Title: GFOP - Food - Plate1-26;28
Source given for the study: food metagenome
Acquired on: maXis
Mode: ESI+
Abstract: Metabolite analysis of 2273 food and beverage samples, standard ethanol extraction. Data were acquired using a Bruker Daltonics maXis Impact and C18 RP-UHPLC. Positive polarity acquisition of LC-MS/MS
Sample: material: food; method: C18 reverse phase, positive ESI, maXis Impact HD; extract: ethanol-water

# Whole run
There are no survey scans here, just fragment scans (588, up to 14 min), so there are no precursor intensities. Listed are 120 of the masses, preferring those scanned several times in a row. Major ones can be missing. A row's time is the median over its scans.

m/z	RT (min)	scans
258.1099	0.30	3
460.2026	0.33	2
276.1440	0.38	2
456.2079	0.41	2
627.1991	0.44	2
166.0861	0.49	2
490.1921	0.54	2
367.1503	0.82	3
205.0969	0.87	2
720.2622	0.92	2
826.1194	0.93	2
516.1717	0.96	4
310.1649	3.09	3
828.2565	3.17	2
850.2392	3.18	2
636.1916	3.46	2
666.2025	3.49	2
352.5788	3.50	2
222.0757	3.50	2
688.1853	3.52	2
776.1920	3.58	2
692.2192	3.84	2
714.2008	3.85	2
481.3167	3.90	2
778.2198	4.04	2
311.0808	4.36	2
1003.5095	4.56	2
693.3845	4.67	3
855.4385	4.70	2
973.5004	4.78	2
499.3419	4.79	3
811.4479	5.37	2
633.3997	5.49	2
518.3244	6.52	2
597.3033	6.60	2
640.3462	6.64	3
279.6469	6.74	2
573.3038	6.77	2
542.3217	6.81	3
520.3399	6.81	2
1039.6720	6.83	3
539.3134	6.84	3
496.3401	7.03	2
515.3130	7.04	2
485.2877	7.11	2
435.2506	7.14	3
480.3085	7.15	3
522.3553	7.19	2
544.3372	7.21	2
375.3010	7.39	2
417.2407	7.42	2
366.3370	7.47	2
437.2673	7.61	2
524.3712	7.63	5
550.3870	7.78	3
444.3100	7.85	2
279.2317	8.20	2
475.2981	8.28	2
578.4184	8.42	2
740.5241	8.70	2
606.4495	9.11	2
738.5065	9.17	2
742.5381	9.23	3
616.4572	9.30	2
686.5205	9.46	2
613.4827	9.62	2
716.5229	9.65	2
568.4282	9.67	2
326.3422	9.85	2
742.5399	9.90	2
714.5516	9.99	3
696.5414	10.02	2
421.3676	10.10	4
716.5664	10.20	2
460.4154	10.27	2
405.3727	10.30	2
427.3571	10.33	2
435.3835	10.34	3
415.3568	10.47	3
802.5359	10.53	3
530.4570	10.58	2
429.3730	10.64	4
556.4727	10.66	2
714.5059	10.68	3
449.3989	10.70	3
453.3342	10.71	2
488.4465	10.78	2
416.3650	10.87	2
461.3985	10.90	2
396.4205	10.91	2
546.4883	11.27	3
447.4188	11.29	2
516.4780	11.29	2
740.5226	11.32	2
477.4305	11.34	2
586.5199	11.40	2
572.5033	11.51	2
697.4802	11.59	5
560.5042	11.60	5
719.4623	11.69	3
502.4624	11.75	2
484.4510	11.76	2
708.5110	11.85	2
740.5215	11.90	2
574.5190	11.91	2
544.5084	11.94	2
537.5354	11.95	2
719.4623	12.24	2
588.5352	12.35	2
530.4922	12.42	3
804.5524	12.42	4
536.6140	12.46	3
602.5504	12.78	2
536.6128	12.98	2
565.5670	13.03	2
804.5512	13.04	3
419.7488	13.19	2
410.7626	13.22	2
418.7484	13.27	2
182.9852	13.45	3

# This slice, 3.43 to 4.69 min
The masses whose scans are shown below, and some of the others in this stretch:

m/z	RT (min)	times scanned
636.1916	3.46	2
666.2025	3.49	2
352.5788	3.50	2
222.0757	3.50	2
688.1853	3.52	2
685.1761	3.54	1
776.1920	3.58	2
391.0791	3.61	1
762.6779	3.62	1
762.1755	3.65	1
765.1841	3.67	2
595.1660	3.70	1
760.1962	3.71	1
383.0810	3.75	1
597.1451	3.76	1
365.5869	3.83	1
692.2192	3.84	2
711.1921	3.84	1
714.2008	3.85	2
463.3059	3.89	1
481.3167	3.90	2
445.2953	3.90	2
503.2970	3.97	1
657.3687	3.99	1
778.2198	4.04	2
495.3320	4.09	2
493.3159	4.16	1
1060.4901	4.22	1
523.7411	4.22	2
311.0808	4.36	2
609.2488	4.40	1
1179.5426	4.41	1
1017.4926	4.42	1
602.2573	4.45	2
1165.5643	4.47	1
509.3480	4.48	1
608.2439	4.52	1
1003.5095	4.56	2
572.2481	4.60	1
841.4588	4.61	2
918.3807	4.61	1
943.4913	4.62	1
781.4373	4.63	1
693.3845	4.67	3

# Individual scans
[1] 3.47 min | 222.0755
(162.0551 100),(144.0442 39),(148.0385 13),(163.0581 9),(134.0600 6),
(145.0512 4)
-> Likely formula C11H11NO4 ([M+H]+, ion C11H12NO4+).
Assigned peaks:
- 134.0600 C8H8NO+ (C3H4O3 lost)
- 144.0442 C9H6NO+ (C2H6O3 lost)
- 148.0385 C8H6NO2+ (C3H6O2 lost)
- 162.0551 C9H8NO2+ (C2H4O2 lost)
Candidates for C11H11NO4 [M+H]+, with the chance of each:
- Methyl 5-hydroxyoxindole-3-acetate, COC(=O)CC1C(=O)Nc2ccc(O)cc21, p=11%
- 3,5-dihydroxy-3-(2-oxopropyl)-1H-indol-2-one, CC(=O)CC1(O)C(=O)Nc2ccc(O)cc21, p=5%
- something else, p=84%

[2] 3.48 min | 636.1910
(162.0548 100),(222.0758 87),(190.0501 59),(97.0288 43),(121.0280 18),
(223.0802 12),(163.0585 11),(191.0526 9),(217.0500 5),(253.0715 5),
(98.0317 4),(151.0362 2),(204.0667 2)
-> Tentative composition C29H34NO15+.
Assigned peaks:
- 97.0288 C5H5O2+
- 121.0280 C7H5O2+
- 162.0548 C9H8NO2+
- 190.0501 C10H8NO3+
- 217.0500 C12H9O4+
- 222.0758 C11H12NO4+

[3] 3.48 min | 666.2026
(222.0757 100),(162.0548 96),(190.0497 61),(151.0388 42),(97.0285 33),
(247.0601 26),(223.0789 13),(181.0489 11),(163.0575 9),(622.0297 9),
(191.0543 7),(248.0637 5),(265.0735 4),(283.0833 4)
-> Likely formula C30H35NO16 ([M+H]+, ion C30H36NO16+). Likely class: Tannins.
Assigned peaks:
- 97.0285 C5H5O2+
- 151.0388 C8H7O3+
- 162.0548 C9H8NO2+
- 181.0489 C9H9O4+
- 190.0497 C10H8NO3+
- 222.0757 C11H12NO4+
- 247.0601 C13H11O5+

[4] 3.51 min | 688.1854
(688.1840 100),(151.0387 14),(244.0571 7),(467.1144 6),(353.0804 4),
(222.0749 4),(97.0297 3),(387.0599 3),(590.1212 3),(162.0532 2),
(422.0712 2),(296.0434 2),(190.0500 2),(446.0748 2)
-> Comes out with scan 3, and the two masses fit one molecule, C30H35NO16, as [M+H]+ there and [M+Na]+ here. That would make the ion C30H35NNaO16+.
Assigned peaks:
- 151.0387 C8H7O3+
- 162.0532 C7H9NNaO2+
- 190.0500 C10H8NO3+
- 222.0749 C11H12NO4+
- 244.0571 C11H11NNaO4+
- 353.0804 C23H13O4+
- 422.0712 C18H16NO11+
- 446.0748 C11H21NNaO16+
- 467.1144 C19H24NaO12+
- 590.1212 C25H27NaO15+•

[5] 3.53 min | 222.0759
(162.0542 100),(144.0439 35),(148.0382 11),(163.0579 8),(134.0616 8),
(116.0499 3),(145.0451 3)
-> Likely formula C11H11NO4 ([M+H]+, ion C11H12NO4+).
Assigned peaks:
- 144.0439 C9H6NO+ (C2H6O3 lost)
- 148.0382 C8H6NO2+ (C3H6O2 lost)
- 162.0542 C9H8NO2+ (C2H4O2 lost)
Candidates for C11H11NO4 [M+H]+, with the chance of each:
- Methyl 5-hydroxyoxindole-3-acetate, COC(=O)CC1C(=O)Nc2ccc(O)cc21, p=11%
- 3,5-dihydroxy-3-(2-oxopropyl)-1H-indol-2-one, CC(=O)CC1(O)C(=O)Nc2ccc(O)cc21, p=5%
- something else, p=84%

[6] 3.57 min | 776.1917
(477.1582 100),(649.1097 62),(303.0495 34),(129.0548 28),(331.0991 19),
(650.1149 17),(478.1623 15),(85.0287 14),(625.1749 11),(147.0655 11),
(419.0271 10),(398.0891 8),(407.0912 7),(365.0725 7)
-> Small ions: 129.0548 C6H9O3+, 85.0287 C4H5O2+.

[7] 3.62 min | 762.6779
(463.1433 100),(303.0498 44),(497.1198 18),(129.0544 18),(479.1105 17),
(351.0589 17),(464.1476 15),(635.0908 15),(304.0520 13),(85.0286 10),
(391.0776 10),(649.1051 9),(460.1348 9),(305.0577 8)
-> Small ions: 129.0544 C6H9O3+, 85.0286 C4H5O2+.

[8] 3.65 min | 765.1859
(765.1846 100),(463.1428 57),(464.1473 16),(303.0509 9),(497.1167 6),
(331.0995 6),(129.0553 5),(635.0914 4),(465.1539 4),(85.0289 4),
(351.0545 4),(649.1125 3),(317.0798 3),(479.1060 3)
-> Likely formula C32H38O20 ([M+Na]+, ion C32H38NaO20+). Likely class: Flavonoids.
Assigned peaks:
- 85.0289 C4H5O2+
- 129.0553 C6H9O3+
- 317.0798 C20H13O4+
- 331.0995 C12H20NaO9+
- 351.0545 C12H15O12+
- 465.1539 C26H25O8+
- 765.1846 C32H38NaO20+ (precursor)
Candidates for C32H38O20 [M+Na]+, with the chance of each:
- Helicianeoide B, CC1OC(Oc2c(-c3ccc(O)c(O)c3)oc3cc(O)cc(O)c3c2=O)C(OC2OC(COC3OCC(O)C(O)C3O)C(O)C(O)C2O)C(O)C1O, p=8%
- quercetin 3-(2G-xylosylrutinoside), CC1OC(OCC2OC(Oc3c(-c4ccc(O)c(O)c4)oc4cc(O)cc(O)c4c3=O)C(OC3OCC(O)C(O)C3O)C(O)C2O)C(O)C(O)C1O, p=4%
- CC1OC(OCC2OC(Oc3c(-c4ccc(O)c(O)c4)oc4cc(O)cc(O)c4c3=O)C(O)C(OC3OCC(O)(CO)C3O)C2O)C(O)C(O)C1O, p=4%
- something else, p=84%

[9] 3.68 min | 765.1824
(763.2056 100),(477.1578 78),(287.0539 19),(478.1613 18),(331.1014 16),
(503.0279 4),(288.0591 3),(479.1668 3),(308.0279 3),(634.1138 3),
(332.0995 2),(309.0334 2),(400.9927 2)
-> Composition C32H38NaO20+; not identified further. This scan alone may not settle the call.

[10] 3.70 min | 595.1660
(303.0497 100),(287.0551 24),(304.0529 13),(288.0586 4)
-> Putatively Quercetin-3,7-O-alpha-L-dirhamnopyranoside (C27H30O15, [M+H]+): CC1OC(Oc2cc(O)c3c(=O)c(OC4OC(C)C(O)C(O)C4O)c(-c4ccc(O)c(O)c4)oc3c2)C(O)C(O)C1O Isomers are not excluded.
Assigned peaks:
- 287.0551 C15H11O6+
- 303.0497 C15H11O7+

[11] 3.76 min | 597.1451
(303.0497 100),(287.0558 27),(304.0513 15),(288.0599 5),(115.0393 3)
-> Composition C26H29O16+; not identified further.
Assigned peaks:
- 287.0558 C15H11O6+
- 303.0497 C15H11O7+

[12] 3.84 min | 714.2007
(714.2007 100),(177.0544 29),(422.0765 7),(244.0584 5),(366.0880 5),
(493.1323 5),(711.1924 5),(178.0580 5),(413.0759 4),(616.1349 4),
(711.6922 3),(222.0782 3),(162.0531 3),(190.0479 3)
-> Tentative composition C32H37NNaO16+. This ion alone may not settle the call.
Assigned peaks:
- 162.0531 C7H9NNaO2+
- 177.0544 C10H9O3+
- 190.0479 C8H9NNaO3+
- 244.0584 C11H11NNaO4+
- 714.2007 C32H37NNaO16+ (precursor)

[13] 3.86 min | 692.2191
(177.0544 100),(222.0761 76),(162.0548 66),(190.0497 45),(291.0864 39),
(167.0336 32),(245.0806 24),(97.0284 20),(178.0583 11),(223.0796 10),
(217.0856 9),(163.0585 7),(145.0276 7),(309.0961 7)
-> Tentative composition C32H38NO16+.
Assigned peaks:
- 97.0284 C5H5O2+
- 145.0276 C9H5O2+
- 162.0548 C9H8NO2+
- 167.0336 C8H7O4+
- 177.0544 C10H9O3+
- 190.0497 C10H8NO3+
- 217.0856 C13H13O3+
- 222.0761 C11H12NO4+
- 245.0806 C14H13O4+
- 291.0864 C15H15O6+
- 309.0961 C15H17O7+

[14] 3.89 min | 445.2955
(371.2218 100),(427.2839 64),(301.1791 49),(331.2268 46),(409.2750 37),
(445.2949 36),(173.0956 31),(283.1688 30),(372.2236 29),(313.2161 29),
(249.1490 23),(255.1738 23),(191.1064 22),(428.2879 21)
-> Composition C27H41O5+; not identified further.
Assigned peaks:
- 173.0956 C12H13O+
- 191.1064 C12H15O2+
- 249.1490 C15H21O3+ (C12H20O2 lost)
- 255.1738 C18H23O+ (C9H18O4 lost)
- 283.1688 C19H23O2+ (C8H18O3 lost)
- 301.1791 C19H25O3+ (C8H16O2 lost)
- 313.2161 C21H29O2+ (C6H12O3 lost)
- 331.2268 C21H31O3+ (C6H10O2 lost)
- 371.2218 C23H31O4+ (C4H10O lost)
- 427.2839 C27H39O4+ (H2O lost)
- 445.2949 C27H41O5+ (precursor)

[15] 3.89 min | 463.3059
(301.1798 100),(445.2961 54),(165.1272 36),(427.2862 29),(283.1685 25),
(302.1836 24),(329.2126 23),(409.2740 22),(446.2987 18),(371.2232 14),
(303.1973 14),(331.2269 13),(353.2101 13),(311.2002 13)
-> Composition C27H43O6+; not identified further. Likely class: Steroids and steroid derivatives.
Assigned peaks:
- 165.1272 C11H17O+
- 301.1798 C19H25O3+ (C8H18O3 lost)
- 331.2269 C21H31O3+ (C6H12O3 lost)
- 409.2740 C27H37O3+ (3 H2O lost)
- 445.2961 C27H41O5+ (H2O lost)
Candidates, with the chance of each:
- CC(C)(O)CCC(O)C(C)(O)C1CCC2C3=CC(=O)C4CC(O)C(O)CC4(C)C3=CCC21C as [M+H]+, p=5%
- CC(C)(O)CCC(O)C(C)(O)C1CCC23CC12CCC1C3=CC(=O)C2CC(O)C(O)CC21C as [M+H]+, p=3%
- Ecdysterone, CC(C)(O)CCC(O)C(C)(O)C1CCC2(O)C3=CC(=O)C4CC(O)C(O)CC4(C)C3CCC12C as [M+H-H2O]+, p=3%
- something else, p=89%

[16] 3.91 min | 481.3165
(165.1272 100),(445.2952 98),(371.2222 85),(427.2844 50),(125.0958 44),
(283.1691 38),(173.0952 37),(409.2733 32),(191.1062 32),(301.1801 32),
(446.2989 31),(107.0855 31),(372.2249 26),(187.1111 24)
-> [M+H]+ of C27H44O7; probably Ecdysterone, CC(C)(O)CCC(O)C(C)(O)C1CCC2(O)C3=CC(=O)C4CC(O)C(O)CC4(C)C3CCC12C or a near isomer. Likely class: Steroids and steroid derivatives.
Assigned peaks:
- 107.0855 C8H11+
- 125.0958 C8H13O+
- 165.1272 C11H17O+
- 173.0952 C12H13O+
- 187.1111 C13H15O+
- 191.1062 C12H15O2+
- 409.2733 C27H37O3+
- 427.2844 C27H39O4+ (3 H2O lost)
- 445.2952 C27H41O5+ (2 H2O lost)

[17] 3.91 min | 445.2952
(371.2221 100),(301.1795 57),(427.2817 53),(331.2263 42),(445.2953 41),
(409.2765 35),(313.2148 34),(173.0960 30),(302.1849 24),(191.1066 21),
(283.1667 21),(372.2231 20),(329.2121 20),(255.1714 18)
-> Appears at about the same time as scan 16, and the two masses fit one molecule, C27H44O7, as [M+H]+ there and [M+H-2H2O]+ here. That would make the ion C27H41O5+.
Assigned peaks:
- 173.0960 C12H13O+
- 191.1066 C12H15O2+
- 301.1795 C19H25O3+ (C8H16O2 lost)
- 313.2148 C21H29O2+ (C6H12O3 lost)
- 331.2263 C21H31O3+ (C6H10O2 lost)
- 371.2221 C23H31O4+ (C4H10O lost)
- 445.2953 C27H41O5+ (precursor)

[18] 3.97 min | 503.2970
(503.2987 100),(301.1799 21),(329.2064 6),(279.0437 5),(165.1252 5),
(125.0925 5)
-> Elutes with scan 16, and together they fit one molecule, C27H44O7, as [M+H]+ there and [M+Na]+ here. Tentatively Ecdysterone, CC(C)(O)CCC(O)C(C)(O)C1CCC2(O)C3=CC(=O)C4CC(O)C(O)CC4(C)C3CCC12C or a related isomer (C27H44O7, [M+Na]+). This ion alone may not settle the call.
Assigned peaks:
- 165.1252 C9H18NaO+
- 301.1799 C19H25O3+
- 503.2987 C27H44NaO7+ (precursor)

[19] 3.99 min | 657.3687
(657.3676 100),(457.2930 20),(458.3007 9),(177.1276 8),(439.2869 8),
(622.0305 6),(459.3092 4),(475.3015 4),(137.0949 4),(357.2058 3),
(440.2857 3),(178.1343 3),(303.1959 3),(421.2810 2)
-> Tentative composition C28H58NaO15+. This ion alone may not settle the call.

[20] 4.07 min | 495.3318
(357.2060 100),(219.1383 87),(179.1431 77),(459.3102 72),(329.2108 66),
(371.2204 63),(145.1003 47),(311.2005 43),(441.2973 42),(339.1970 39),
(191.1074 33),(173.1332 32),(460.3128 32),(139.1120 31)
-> Tentatively CC(CC(O)C(C)(O)C1CCC2(O)C3=C(CCC12C)C1(C)CC(O)C(O)CC1C(=O)C3)C(C)(C)O (C28H46O7, [M+H]+).

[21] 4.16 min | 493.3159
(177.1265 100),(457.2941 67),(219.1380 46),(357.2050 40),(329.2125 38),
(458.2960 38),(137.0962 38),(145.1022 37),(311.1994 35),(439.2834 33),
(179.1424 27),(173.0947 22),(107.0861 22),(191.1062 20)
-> Likely formula C28H44O7 ([M+H]+, ion C28H45O7+).
Assigned peaks:
- 107.0861 C8H11+
- 137.0962 C9H13O+
- 177.1265 C12H17O+
- 179.1424 C12H19O+
- 191.1062 C12H15O2+
- 219.1380 C14H19O2+
- 439.2834 C28H39O4+ (3 H2O lost)
- 457.2941 C28H41O5+ (2 H2O lost)
Candidates for C28H44O7 [M+H]+, with the chance of each:
- 24(28)-Dehydromakisterone, C=C(CC(O)C(C)(O)C1CCC2(O)C3=CC(=O)C4CC(O)C(O)CC4(C)C3CCC12C)C(C)(C)O, p=21%
- CC(CO)=C(C)CC(O)C(C)(O)C1CCC2(O)C3=CC(=O)C4CC(O)C(O)CC4(C)C3CCC12C, p=16%
- something else, p=63%

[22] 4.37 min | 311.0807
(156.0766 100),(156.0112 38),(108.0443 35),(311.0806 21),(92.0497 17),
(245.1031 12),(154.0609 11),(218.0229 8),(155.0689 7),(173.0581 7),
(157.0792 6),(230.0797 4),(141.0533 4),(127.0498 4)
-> Likely Sulfadimethoxine, COc1cc(NS(=O)(=O)c2ccc(N)cc2)nc(OC)n1 (C12H14N4O4S, [M+H]+).
Assigned peaks:
- 92.0497 C6H6N+
- 108.0443 C6H6NO+
- 154.0609 C6H8N3O2+ (C6H7NO2S lost)
- 156.0112 C6H6NO2S+ (C6H9N3O2 lost)
- 156.0766 C6H10N3O2+ (C6H5NO2S lost)
- 218.0229 C6H8N3O4S+ (C6H7N lost)
- 245.1031 C12H13N4O2+ (H2O2S lost)
- 311.0806 C12H15N4O4S+ (precursor)
Candidates for C12H14N4O4S [M+H]+, with the chance of each:
- Sulfadimethoxine, COc1cc(NS(=O)(=O)c2ccc(N)cc2)nc(OC)n1, p=79%
- sulphamoprine, COc1cc(OC)nc(NS(=O)(=O)c2ccc(N)cc2)n1, p=9%
- Sulfadoxine, COc1ncnc(NS(=O)(=O)c2ccc(N)cc2)c1OC, p=5%
- something else, p=7%

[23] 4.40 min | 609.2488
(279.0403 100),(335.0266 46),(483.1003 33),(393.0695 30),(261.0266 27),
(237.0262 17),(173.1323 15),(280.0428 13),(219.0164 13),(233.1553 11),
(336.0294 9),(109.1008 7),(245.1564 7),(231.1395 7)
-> Small ions: 173.1323 C13H17+, 109.1008 C8H13+.

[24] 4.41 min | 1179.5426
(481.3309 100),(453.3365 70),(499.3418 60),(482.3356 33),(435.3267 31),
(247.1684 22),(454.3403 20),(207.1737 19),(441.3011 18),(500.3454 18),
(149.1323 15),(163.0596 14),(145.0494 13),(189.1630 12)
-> Likely formula C55H86O27 ([M+H]+, ion C55H87O27+).
Assigned peaks:
- 145.0494 C6H9O4+
- 149.1323 C11H17+
- 163.0596 C6H11O5+
- 189.1630 C14H21+
- 207.1737 C14H23O+
- 247.1684 C16H23O2+
- 435.3267 C30H43O2+
- 441.3011 C28H41O4+
- 453.3365 C30H45O3+
- 481.3309 C31H45O4+
- 499.3418 C31H47O5+

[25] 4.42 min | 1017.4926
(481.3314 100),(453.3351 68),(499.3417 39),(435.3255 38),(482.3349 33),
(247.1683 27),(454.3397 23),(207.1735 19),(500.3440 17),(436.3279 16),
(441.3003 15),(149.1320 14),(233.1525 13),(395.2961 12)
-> Likely formula C49H76O22 ([M+H]+, ion C49H77O22+).
Assigned peaks:
- 149.1320 C11H17+
- 207.1735 C14H23O+
- 233.1525 C15H21O2+
- 247.1683 C16H23O2+
- 435.3255 C30H43O2+
- 441.3003 C28H41O4+
- 453.3351 C30H45O3+
- 481.3314 C31H45O4+
- 499.3417 C31H47O5+
Candidates for C49H76O22 [M+H]+, with the chance of each:
- COC(=O)C1(C)CCC2(C(=O)OC3OC(CO)C(O)C(O)C3O)CCC3(C)C(=CCC4C5(C)CCC(OC6OC(C(=O)O)C(O)C(OC7OC(CO)C(O)C(O)C7O)C6O)C(C)(CO)C5CCC43C)C2C1 (in silico), p=7%
- COC(=O)C1(C)CCC2(C(=O)OC3OC(CO)C(O)C(O)C3O)CCC3(C)C(=CCC4C5(C)CCC(OC6OC(C(=O)O)C(O)C(O)C6OC6OC(CO)C(O)C(O)C6O)C(C)(CO)C5CCC43C)C2C1 (in silico), p=6%
- something else, p=87%

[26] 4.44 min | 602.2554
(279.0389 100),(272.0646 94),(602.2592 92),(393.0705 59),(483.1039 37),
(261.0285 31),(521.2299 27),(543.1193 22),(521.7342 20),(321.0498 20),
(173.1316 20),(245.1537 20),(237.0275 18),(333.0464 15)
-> Small ions: 173.1316 C13H17+.

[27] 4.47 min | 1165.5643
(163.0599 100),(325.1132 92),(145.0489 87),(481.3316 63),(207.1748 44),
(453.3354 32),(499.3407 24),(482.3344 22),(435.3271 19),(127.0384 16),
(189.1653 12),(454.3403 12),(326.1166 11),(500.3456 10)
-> Composition C55H89O26+; not identified further.
Assigned peaks:
- 127.0384 C6H7O3+
- 145.0489 C6H9O4+
- 163.0599 C6H11O5+
- 207.1748 C14H23O+
- 325.1132 C12H21O10+
- 453.3354 C30H45O3+
- 481.3316 C31H45O4+
- 499.3407 C31H47O5+

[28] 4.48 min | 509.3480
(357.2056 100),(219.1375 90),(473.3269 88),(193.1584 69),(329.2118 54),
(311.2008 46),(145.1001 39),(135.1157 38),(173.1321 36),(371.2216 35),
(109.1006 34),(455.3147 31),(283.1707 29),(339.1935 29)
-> Neutral losses: 2 H2O to 473.3269, 3 H2O to 455.3147. Small ions: 173.1321 C13H17+, 109.1006 C8H13+.

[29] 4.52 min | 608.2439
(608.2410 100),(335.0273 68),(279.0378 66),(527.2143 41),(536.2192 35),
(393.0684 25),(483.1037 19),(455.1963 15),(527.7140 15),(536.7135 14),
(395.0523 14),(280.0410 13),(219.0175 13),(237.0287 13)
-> Unassigned.

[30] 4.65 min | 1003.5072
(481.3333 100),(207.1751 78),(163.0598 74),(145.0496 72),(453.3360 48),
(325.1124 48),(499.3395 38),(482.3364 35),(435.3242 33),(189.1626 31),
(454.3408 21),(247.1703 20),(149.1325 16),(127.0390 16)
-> Composition C49H79O21+; not identified further.
Assigned peaks:
- 127.0390 C6H7O3+
- 145.0496 C6H9O4+
- 149.1325 C11H17+
- 163.0598 C6H11O5+
- 189.1626 C14H21+
- 325.1124 C12H21O10+
- 435.3242 C30H43O2+
- 453.3360 C30H45O3+
- 499.3395 C31H47O5+

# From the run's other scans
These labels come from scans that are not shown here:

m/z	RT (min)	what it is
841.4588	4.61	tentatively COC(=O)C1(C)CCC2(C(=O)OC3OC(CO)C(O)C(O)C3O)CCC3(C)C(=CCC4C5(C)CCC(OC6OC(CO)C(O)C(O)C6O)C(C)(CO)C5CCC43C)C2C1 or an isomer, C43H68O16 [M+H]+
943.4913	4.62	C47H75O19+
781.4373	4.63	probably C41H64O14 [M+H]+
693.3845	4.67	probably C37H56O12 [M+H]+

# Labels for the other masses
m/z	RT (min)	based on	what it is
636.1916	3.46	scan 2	tentatively C29H34NO15+
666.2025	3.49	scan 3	probably C30H35NO16 [M+H]+
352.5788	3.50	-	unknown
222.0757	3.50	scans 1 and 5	probably C11H11NO4 [M+H]+
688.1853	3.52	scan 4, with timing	probably [M+Na]+ of the molecule that gives 666.2025 (C30H35NO16)
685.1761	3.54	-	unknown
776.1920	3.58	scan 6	unknown
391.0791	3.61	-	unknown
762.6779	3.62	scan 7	unknown
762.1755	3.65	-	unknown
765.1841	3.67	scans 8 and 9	probably C32H38O20 [M+Na]+
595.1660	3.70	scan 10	putatively Quercetin-3,7-O-alpha-L-dirhamnopyranoside or an isomer, C27H30O15 [M+H]+
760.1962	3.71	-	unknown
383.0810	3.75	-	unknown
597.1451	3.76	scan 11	C26H29O16+
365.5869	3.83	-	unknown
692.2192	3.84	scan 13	tentatively C32H38NO16+
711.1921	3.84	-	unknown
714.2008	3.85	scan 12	tentatively C32H37NNaO16+
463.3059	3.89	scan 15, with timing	probably [M+H-H2O]+ of the molecule that gives 481.3167 (likely Ecdysterone or an isomer)
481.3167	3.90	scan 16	likely Ecdysterone or an isomer, C27H44O7 [M+H]+
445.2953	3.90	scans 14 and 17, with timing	probably [M+H-2H2O]+ of the molecule that gives 481.3167 (likely Ecdysterone or an isomer)
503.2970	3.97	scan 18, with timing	probably [M+Na]+ of the molecule that gives 481.3167 (likely Ecdysterone or an isomer)
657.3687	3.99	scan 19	tentatively C28H58NaO15+
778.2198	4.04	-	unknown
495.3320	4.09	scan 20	tentatively CC(CC(O)C(C)(O)C1CCC2(O)C3=C(CCC12C)C1(C)CC(O)C(O)CC1C(=O)C3)C(C)(C)O, C28H46O7 [M+H]+
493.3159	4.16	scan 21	probably C28H44O7 [M+H]+
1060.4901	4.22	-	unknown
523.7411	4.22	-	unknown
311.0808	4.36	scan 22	likely Sulfadimethoxine, C12H14N4O4S [M+H]+, often an added standard
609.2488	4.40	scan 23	unknown
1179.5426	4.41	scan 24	probably C55H86O27 [M+H]+
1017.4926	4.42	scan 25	probably C49H76O22 [M+H]+
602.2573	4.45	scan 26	unknown
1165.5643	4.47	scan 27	C55H89O26+
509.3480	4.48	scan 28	unknown
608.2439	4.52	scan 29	unknown
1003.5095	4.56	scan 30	C49H79O21+
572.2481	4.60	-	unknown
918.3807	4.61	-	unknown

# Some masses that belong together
- At 3.49 min, 2 masses probably come from one molecule, C30H35NO16: 666.2025 [M+H]+ and 688.1853 [M+Na]+.
- At 3.90 min, 4 masses probably come from one molecule, likely Ecdysterone or an isomer (C27H44O7): 481.3167 [M+H]+, 503.2970 [M+Na]+, 463.3059 [M+H-H2O]+ and 445.2953 [M+H-2H2O]+.